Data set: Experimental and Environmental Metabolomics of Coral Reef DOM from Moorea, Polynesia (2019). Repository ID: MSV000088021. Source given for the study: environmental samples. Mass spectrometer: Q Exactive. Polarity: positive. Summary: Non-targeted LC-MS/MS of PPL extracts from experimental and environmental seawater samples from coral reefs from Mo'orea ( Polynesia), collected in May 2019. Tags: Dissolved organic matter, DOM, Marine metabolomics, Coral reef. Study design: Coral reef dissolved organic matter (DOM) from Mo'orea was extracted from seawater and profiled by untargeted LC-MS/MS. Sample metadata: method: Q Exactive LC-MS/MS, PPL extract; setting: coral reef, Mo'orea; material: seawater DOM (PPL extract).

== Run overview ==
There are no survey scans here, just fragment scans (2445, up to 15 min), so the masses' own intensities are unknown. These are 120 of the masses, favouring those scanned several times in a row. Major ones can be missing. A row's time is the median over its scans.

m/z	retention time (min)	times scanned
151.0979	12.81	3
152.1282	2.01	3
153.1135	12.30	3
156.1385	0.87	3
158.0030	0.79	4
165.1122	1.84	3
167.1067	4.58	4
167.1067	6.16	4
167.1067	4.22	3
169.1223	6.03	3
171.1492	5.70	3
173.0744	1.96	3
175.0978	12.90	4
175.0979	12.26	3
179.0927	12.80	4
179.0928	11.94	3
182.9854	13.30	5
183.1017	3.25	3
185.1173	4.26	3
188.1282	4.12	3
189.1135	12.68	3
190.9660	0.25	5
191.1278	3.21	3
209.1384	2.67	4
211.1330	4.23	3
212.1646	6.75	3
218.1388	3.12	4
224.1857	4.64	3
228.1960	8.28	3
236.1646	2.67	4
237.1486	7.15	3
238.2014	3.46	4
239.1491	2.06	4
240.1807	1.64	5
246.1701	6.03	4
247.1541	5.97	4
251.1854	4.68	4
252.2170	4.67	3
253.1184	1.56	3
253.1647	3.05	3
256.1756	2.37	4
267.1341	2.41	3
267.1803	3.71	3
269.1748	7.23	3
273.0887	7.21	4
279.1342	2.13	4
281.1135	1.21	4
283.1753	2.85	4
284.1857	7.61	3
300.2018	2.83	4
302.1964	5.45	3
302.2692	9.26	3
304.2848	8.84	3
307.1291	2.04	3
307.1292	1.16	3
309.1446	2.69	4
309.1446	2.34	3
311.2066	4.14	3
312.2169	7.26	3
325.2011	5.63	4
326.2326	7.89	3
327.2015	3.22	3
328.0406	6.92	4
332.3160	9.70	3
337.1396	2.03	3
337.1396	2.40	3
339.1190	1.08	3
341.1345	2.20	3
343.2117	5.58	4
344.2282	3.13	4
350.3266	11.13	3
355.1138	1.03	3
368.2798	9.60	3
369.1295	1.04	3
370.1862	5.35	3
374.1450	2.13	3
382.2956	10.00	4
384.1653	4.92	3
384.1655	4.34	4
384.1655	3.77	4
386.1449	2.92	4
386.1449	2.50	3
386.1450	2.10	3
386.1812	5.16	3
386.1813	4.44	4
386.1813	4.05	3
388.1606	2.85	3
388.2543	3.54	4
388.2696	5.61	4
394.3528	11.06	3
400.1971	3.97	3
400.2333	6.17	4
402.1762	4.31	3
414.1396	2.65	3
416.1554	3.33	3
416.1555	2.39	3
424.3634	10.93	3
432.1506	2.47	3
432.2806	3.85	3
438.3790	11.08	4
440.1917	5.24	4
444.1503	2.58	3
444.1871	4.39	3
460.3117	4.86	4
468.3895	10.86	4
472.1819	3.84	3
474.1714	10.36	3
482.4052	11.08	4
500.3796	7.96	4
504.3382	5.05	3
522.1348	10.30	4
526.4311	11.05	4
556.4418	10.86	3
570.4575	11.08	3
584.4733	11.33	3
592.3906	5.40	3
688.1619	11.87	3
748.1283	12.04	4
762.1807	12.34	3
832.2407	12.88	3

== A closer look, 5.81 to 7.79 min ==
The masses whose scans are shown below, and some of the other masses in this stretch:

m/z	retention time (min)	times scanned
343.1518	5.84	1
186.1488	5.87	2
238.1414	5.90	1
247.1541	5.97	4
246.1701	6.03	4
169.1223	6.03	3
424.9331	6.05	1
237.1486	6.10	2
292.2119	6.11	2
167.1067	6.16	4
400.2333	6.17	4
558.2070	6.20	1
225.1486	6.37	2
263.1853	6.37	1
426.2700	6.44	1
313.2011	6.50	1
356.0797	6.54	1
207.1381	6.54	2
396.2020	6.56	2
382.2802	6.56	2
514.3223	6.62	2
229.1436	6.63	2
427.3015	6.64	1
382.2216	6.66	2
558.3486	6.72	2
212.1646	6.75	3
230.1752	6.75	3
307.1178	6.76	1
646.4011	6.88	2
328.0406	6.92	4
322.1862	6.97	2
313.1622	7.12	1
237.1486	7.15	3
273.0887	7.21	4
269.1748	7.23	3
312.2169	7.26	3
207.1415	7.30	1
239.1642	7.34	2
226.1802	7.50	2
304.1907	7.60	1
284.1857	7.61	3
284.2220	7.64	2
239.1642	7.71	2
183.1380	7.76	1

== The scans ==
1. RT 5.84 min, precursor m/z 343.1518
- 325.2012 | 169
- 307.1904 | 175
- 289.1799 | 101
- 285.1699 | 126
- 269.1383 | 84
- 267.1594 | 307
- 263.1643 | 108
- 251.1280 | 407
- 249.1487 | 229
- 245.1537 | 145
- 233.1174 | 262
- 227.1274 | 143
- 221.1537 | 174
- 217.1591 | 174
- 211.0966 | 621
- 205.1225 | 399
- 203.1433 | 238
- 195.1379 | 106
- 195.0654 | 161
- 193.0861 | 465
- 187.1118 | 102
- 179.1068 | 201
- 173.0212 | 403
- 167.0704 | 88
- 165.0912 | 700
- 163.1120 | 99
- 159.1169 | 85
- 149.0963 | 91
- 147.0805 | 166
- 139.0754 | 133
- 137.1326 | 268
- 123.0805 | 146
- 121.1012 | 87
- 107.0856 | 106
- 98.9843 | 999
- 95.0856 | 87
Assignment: Ion C18H24NaO5+, likely [M+Na]+ of C18H24O5; structure open. Another ion of the same compound would help confirm this. Confidence 0.77.
Assigned peaks:
- 95.0856 = C7H11+
- 107.0856 = C8H11+
- 121.1012 = C9H13+
- 123.0805 = C8H11O+
- 137.1326 = C10H17+
- 139.0754 = C8H11O2+
- 147.0805 = C10H11O+
- 149.0963 = C10H13O+
- 159.1169 = C12H15+
- 163.1120 = C11H15O+
- 165.0912 = C10H13O2+
- 167.0704 = C9H11O3+
- 173.0212 = C8H6NaO3+
- 179.1068 = C11H15O2+
- 187.1118 = C13H15O+
- 193.0861 = C11H13O3+
- 195.0654 = C10H11O4+
- 195.1379 = C12H19O2+
- 203.1433 = C14H19O+
- 205.1225 = C13H17O2+
- 211.0966 = C11H15O4+
- 217.1591 = C15H21O+
- 221.1537 = C14H21O2+
- 227.1274 = C12H19O4+
- 233.1174 = C14H17O3+
- 245.1537 = C16H21O2+
- 249.1487 = C15H21O3+
- 251.1280 = C14H19O4+
- 263.1643 = C16H23O3+
- 267.1594 = C15H23O4+
- 269.1383 = C14H21O5+

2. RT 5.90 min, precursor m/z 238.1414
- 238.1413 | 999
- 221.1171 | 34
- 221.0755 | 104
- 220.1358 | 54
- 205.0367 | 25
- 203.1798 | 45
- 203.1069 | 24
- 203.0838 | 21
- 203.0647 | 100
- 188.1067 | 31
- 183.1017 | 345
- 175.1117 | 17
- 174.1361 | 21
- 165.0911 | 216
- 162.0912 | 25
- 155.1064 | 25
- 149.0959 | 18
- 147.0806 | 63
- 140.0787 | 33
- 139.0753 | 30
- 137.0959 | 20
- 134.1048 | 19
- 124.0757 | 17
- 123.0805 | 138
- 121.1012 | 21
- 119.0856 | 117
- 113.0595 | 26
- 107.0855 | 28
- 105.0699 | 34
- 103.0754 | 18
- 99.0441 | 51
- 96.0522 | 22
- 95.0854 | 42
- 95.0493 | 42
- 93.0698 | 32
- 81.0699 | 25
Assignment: The ion is C11H21NNaO3+. Another ion of the same compound would help confirm this. Confidence 0.97.
Assigned peaks:
- 81.0699 = C6H9+
- 93.0698 = C7H9+
- 95.0493 = C6H7O+
- 95.0854 = C7H11+
- 99.0441 = C5H7O2+
- 103.0754 = C5H11O2+
- 105.0699 = C8H9+
- 107.0855 = C8H11+
- 113.0595 = C6H9O2+
- 119.0856 = C9H11+
- 121.1012 = C9H13+
- 123.0805 = C8H11O+
- 124.0757 = C7H10NO+
- 137.0959 = C9H13O+
- 139.0753 = C8H11O2+
- 147.0806 = C10H11O+
- 149.0959 = C10H13O+
- 155.1064 = C9H15O2+
- 165.0911 = C10H13O2+
- 183.1017 = C10H15O3+
- 238.1413 = precursor

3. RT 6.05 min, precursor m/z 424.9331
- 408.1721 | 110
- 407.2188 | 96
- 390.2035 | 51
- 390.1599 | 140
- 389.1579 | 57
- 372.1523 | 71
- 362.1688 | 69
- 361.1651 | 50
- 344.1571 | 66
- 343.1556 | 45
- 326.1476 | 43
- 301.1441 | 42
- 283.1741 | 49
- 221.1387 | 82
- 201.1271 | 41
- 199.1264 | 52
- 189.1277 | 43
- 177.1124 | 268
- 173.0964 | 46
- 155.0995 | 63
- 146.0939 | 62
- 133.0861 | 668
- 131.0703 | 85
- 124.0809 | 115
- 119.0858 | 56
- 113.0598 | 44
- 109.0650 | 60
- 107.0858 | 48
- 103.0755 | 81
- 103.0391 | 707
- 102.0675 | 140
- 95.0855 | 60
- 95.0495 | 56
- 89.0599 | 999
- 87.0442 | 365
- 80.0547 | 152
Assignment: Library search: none. No formula scored well. Fragments with one fitting formula: 133.0861 C6H13O3+, 131.0703 C6H11O3+, 119.0858 C9H11+, 109.0650 C7H9O+, 103.0755 C5H11O2+, 103.0391 C4H7O3+, 95.0855 C7H11+, 95.0495 C6H7O+, 89.0599 C4H9O2+, 87.0442 C4H7O2+. Possible markers: 133.0861 (polyethylene glycol unit), 89.0599 (polyethylene glycol unit).

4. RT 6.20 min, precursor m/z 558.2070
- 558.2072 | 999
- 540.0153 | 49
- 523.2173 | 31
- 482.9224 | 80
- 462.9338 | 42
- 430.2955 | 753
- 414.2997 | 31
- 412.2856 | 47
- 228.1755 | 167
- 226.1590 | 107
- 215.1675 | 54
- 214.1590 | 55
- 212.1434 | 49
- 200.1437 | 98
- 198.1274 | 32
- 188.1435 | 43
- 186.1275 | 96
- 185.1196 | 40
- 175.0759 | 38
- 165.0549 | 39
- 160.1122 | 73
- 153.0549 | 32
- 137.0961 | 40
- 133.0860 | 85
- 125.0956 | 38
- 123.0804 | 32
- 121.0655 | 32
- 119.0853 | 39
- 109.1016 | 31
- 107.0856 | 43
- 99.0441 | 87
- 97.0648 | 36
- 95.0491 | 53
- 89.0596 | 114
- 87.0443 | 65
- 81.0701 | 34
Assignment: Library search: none. No formula scored well. Fragments with one fitting formula: 160.1122 C11H14N+, 137.0961 C9H13O+, 133.0860 C6H13O3+, 119.0853 C9H11+, 107.0856 C8H11+, 99.0441 C5H7O2+, 95.0491 C6H7O+, 89.0596 C4H9O2+, 87.0443 C4H7O2+. Possible markers: 89.0596 (polyethylene glycol unit).

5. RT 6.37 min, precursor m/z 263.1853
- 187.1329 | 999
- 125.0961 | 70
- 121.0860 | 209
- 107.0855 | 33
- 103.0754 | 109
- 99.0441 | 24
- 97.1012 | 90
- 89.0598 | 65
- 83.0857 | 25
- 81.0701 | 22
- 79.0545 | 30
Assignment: Ion C13H27O5+, likely [M+H]+ of C13H26O5; structure open. Confidence 0.99.
Assigned peaks:
- 89.0598 = C4H9O2+
- 97.1012 = C7H13+
- 103.0754 = C5H11O2+
- 121.0860 = C5H13O3+
- 125.0961 = C8H13O+
- 187.1329 = C10H19O3+
Candidates for C13H26O5 [M+H]+, with the chance of each:
- COCCOCCOC(=O)CCCCCCCO (in silico) 0.17
- none of these 0.83

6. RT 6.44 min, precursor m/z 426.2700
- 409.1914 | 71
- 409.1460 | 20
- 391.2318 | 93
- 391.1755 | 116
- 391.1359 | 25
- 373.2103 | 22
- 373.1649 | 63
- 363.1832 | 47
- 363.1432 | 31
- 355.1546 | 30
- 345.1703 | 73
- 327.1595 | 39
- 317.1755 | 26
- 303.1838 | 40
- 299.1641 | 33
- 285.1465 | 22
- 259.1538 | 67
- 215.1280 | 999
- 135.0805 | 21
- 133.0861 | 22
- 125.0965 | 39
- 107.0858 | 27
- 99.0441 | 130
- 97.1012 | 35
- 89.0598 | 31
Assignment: Ion C19H40NO9+, likely [M+NH4]+ of C19H36O9; structure open. Confidence 0.98.
Assigned peaks:
- 99.0441 = C5H7O2+
- 215.1280 = C11H19O4+
- 391.2318 = C19H35O8+

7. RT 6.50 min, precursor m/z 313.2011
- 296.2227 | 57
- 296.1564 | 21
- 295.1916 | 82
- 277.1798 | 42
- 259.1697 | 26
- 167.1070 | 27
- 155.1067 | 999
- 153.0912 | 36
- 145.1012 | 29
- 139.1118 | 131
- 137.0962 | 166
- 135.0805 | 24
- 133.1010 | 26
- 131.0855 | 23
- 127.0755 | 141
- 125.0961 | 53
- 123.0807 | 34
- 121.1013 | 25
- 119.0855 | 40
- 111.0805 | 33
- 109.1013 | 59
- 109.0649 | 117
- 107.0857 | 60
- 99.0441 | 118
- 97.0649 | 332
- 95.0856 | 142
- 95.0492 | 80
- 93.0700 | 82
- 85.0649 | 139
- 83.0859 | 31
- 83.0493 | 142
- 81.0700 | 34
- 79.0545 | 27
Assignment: The ion is C17H29O5+. Confidence 0.99.
Assigned peaks:
- 83.0493 = C5H7O+
- 85.0649 = C5H9O+
- 93.0700 = C7H9+
- 95.0492 = C6H7O+
- 95.0856 = C7H11+
- 97.0649 = C6H9O+
- 99.0441 = C5H7O2+
- 107.0857 = C8H11+
- 109.0649 = C7H9O+
- 109.1013 = C8H13+
- 119.0855 = C9H11+
- 125.0961 = C8H13O+
- 127.0755 = C7H11O2+
- 137.0962 = C9H13O+
- 139.1118 = C9H15O+
- 155.1067 = C9H15O2+
- 277.1798 = C17H25O3+
- 295.1916 = C17H27O4+

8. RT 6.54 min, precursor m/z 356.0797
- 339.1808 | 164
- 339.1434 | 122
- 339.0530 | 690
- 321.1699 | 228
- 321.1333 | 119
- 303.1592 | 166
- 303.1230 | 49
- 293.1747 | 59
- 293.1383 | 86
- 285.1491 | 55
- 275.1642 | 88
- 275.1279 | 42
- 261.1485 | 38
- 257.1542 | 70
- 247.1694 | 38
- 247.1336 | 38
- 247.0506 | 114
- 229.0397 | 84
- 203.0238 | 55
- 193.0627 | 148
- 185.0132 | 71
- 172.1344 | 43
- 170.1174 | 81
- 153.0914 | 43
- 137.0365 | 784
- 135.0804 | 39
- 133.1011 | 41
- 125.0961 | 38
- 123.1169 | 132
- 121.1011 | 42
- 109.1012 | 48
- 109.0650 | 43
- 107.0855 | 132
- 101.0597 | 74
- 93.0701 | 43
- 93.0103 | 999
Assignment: Ion C11H25Cl3NO5+, likely [M+NH4]+ of C11H21Cl3O5; structure open. Confidence 0.95. Class: Glycerolipids.
Assigned peaks:
- 93.0103 = C3H6ClO+
- 93.0701 = C7H9+
- 101.0597 = C5H9O2+
- 107.0855 = C8H11+
- 109.0650 = C7H9O+
- 109.1012 = C8H13+
- 121.1011 = C9H13+
- 123.1169 = C9H15+
- 133.1011 = C10H13+
- 137.0365 = C5H10ClO2+
- 153.0914 = C9H13O2+
- 170.1174 = C9H16NO2+
- 172.1344 = C9H18NO2+
- 185.0132 = C6H11Cl2O2+
- 193.0627 = C8H14ClO3+
- 203.0238 = C6H13Cl2O3+
- 229.0397 = C8H15Cl2O3+
- 247.0506 = C8H17Cl2O4+
- 339.0530 = C11H22Cl3O5+

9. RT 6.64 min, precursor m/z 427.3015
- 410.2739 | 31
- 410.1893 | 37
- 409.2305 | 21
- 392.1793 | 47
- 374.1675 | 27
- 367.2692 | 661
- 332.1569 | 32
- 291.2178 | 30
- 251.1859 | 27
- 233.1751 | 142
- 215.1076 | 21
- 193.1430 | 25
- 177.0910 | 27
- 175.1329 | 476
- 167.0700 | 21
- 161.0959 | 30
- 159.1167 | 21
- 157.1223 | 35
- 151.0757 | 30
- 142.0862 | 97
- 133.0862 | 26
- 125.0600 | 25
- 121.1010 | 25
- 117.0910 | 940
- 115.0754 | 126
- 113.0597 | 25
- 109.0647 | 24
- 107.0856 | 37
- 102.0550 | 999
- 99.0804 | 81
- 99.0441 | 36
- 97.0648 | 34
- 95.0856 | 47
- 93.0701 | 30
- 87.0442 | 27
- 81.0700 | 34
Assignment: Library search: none. Candidate ion formulas, none certain: C19H43N2O8+, score 0.16. Fragments with one fitting formula: 142.0862 C7H12NO2+, 117.0910 C6H13O2+, 115.0754 C6H11O2+, 102.0550 C4H8NO2+, 99.0804 C6H11O+.

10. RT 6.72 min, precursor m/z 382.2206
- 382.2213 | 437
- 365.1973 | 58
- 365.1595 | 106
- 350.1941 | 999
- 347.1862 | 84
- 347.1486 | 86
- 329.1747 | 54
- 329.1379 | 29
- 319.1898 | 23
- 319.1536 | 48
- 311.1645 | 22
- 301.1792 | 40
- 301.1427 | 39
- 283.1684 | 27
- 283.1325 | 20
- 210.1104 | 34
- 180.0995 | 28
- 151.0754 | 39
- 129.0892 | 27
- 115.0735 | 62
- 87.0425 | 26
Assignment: The ion is C18H33NNaO6+. Another ion of the same compound would help confirm this. Confidence 0.93.
Assigned peaks:
- 350.1941 = C17H29NNaO5+
- 382.2213 = precursor

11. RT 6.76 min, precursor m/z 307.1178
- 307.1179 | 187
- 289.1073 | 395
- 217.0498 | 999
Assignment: Ion C16H19O6+, likely [M+H]+ of C16H18O6; structure open. Confidence 0.94.
Assigned peaks:
- 217.0498 = C12H9O4+
- 289.1073 = C16H17O5+
- 307.1179 = precursor

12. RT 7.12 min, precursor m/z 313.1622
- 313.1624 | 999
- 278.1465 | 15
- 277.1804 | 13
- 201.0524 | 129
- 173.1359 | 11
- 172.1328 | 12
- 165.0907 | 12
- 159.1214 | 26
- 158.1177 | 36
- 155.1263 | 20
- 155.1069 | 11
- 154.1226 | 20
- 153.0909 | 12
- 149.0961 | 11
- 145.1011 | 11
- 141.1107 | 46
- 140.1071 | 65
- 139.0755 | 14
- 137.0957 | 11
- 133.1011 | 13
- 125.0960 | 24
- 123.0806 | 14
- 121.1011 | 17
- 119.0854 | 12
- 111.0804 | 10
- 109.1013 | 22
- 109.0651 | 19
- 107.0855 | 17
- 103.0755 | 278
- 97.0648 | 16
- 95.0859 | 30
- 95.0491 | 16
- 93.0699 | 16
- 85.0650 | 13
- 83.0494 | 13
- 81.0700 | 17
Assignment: Ion C14H26NaO6+, likely [M+Na]+ of C14H26O6; structure open. Another ion of the same compound would help confirm this. Confidence 0.91.
Assigned peaks:
- 81.0700 = C6H9+
- 83.0494 = C5H7O+
- 85.0650 = C5H9O+
- 93.0699 = C7H9+
- 95.0491 = C6H7O+
- 95.0859 = C7H11+
- 97.0648 = C6H9O+
- 103.0755 = C5H11O2+
- 107.0855 = C8H11+
- 109.0651 = C7H9O+
- 109.1013 = C8H13+
- 119.0854 = C9H11+
- 121.1011 = C9H13+
- 123.0806 = C8H11O+
- 125.0960 = C8H13O+
- 133.1011 = C10H13+
- 137.0957 = C9H13O+
- 139.0755 = C8H11O2+
- 153.0909 = C9H13O2+
- 155.1069 = C9H15O2+
- 165.0907 = C10H13O2+
- 313.1624 = precursor

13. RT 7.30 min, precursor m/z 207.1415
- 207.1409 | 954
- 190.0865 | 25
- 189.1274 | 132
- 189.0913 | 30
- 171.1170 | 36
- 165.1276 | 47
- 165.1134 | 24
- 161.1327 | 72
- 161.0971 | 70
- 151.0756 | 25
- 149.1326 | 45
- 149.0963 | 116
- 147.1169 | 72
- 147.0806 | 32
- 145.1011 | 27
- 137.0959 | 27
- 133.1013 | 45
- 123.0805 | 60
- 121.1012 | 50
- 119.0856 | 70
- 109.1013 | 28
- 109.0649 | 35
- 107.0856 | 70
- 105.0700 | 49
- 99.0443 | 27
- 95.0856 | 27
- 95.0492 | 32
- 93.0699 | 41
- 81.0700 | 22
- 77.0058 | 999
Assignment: The ion is C10H23O2S+. Another ion of the same compound would help confirm this. Confidence 0.98.
Assigned peaks:
- 77.0058 = C2H5OS+
- 93.0699 = C7H9+
- 107.0856 = C8H11+
- 121.1012 = C9H13+
- 207.1409 = precursor

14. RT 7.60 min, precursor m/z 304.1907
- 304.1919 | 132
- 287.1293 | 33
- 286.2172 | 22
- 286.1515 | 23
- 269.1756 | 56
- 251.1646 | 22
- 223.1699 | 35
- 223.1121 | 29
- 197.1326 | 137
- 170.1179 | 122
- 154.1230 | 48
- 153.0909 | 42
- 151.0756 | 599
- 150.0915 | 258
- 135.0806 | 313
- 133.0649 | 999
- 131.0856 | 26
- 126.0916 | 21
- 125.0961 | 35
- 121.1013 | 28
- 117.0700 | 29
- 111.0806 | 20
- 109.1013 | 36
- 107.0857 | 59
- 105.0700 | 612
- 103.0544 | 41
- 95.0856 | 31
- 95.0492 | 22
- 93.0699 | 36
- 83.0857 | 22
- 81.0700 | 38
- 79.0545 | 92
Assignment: The ion is C18H26NO3+. Confidence 1.00.
Assigned peaks:
- 79.0545 = C6H7+
- 103.0544 = C8H7+
- 105.0700 = C8H9+
- 107.0857 = C8H11+
- 133.0649 = C9H9O+
- 135.0806 = C9H11O+
- 150.0915 = C9H12NO+
- 151.0756 = C9H11O2+
- 153.0909 = C9H13O2+
- 154.1230 = C9H16NO+
- 170.1179 = C9H16NO2+
- 197.1326 = C15H17+
- 304.1919 = precursor

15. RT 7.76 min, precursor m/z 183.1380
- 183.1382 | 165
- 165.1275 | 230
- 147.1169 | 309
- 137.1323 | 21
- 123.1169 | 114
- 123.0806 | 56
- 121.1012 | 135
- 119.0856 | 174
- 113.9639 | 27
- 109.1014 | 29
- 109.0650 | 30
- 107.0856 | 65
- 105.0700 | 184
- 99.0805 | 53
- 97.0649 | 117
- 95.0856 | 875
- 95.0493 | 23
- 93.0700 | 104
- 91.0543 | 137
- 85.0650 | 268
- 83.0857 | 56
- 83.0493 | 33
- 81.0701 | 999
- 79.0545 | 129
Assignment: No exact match. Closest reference: 10-Hydroxydecanoic acid, O=C(O)CCCCCCCCCO ([M+H-H2O]+ 171.1380), shifted by +12.0000 (+C). 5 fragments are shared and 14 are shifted. That gives C11H19O2+. The formula is firmer than the structure.
Assigned peaks:
- 79.0545 = C6H7+
- 81.0701 = C6H9+
- 83.0493 = C5H7O+
- 83.0857 = C6H11+
- 85.0650 = C5H9O+
- 91.0543 = C7H7+
- 93.0700 = C7H9+
- 95.0493 = C6H7O+
- 95.0856 = C7H11+
- 97.0649 = C6H9O+
- 99.0805 = C6H11O+
- 105.0700 = C8H9+
- 107.0856 = C8H11+
- 109.0650 = C7H9O+
- 109.1014 = C8H13+
- 119.0856 = C9H11+
- 121.1012 = C9H13+
- 123.0806 = C8H11O+
- 123.1169 = C9H15+
- 147.1169 = C11H15+
- 165.1275 = C11H17O+
- 183.1382 = precursor

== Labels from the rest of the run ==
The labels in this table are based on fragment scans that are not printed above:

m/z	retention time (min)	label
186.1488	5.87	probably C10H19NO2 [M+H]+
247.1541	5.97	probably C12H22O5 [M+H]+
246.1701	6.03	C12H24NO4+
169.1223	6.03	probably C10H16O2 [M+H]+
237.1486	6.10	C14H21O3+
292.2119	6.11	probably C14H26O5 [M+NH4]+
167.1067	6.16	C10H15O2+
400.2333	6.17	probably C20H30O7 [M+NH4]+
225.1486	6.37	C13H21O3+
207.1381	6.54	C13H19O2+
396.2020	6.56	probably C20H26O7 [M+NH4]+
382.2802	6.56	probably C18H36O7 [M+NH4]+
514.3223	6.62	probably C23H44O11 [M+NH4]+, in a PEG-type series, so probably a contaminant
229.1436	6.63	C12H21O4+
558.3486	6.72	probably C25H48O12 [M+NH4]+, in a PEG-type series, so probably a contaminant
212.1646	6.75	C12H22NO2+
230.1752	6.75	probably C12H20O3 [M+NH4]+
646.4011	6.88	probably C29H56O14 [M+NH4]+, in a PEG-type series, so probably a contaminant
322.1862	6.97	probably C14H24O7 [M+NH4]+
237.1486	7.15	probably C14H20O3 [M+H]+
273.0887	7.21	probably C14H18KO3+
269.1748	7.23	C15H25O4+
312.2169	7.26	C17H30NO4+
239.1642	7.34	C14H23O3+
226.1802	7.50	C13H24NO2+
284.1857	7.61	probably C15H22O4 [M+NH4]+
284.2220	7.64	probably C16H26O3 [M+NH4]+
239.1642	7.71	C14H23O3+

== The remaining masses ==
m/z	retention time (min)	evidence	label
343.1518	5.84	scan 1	probably C18H24O5 [M+Na]+
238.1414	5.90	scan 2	probably C11H21NNaO3+
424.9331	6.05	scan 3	unlabelled
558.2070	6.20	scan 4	unlabelled
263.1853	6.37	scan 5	probably C13H26O5 [M+H]+
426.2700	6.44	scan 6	probably C19H36O9 [M+NH4]+, in a PEG-type series, so probably a contaminant
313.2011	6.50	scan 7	C17H29O5+
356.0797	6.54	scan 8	probably C11H21Cl3O5 [M+NH4]+
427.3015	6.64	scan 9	unlabelled
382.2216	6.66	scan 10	probably C18H33NNaO6+
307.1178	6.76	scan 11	probably C16H18O6 [M+H]+
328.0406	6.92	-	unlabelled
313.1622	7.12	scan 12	probably C14H26O6 [M+Na]+
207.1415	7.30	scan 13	probably C10H23O2S+
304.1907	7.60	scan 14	C18H26NO3+
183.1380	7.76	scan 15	C11H19O2+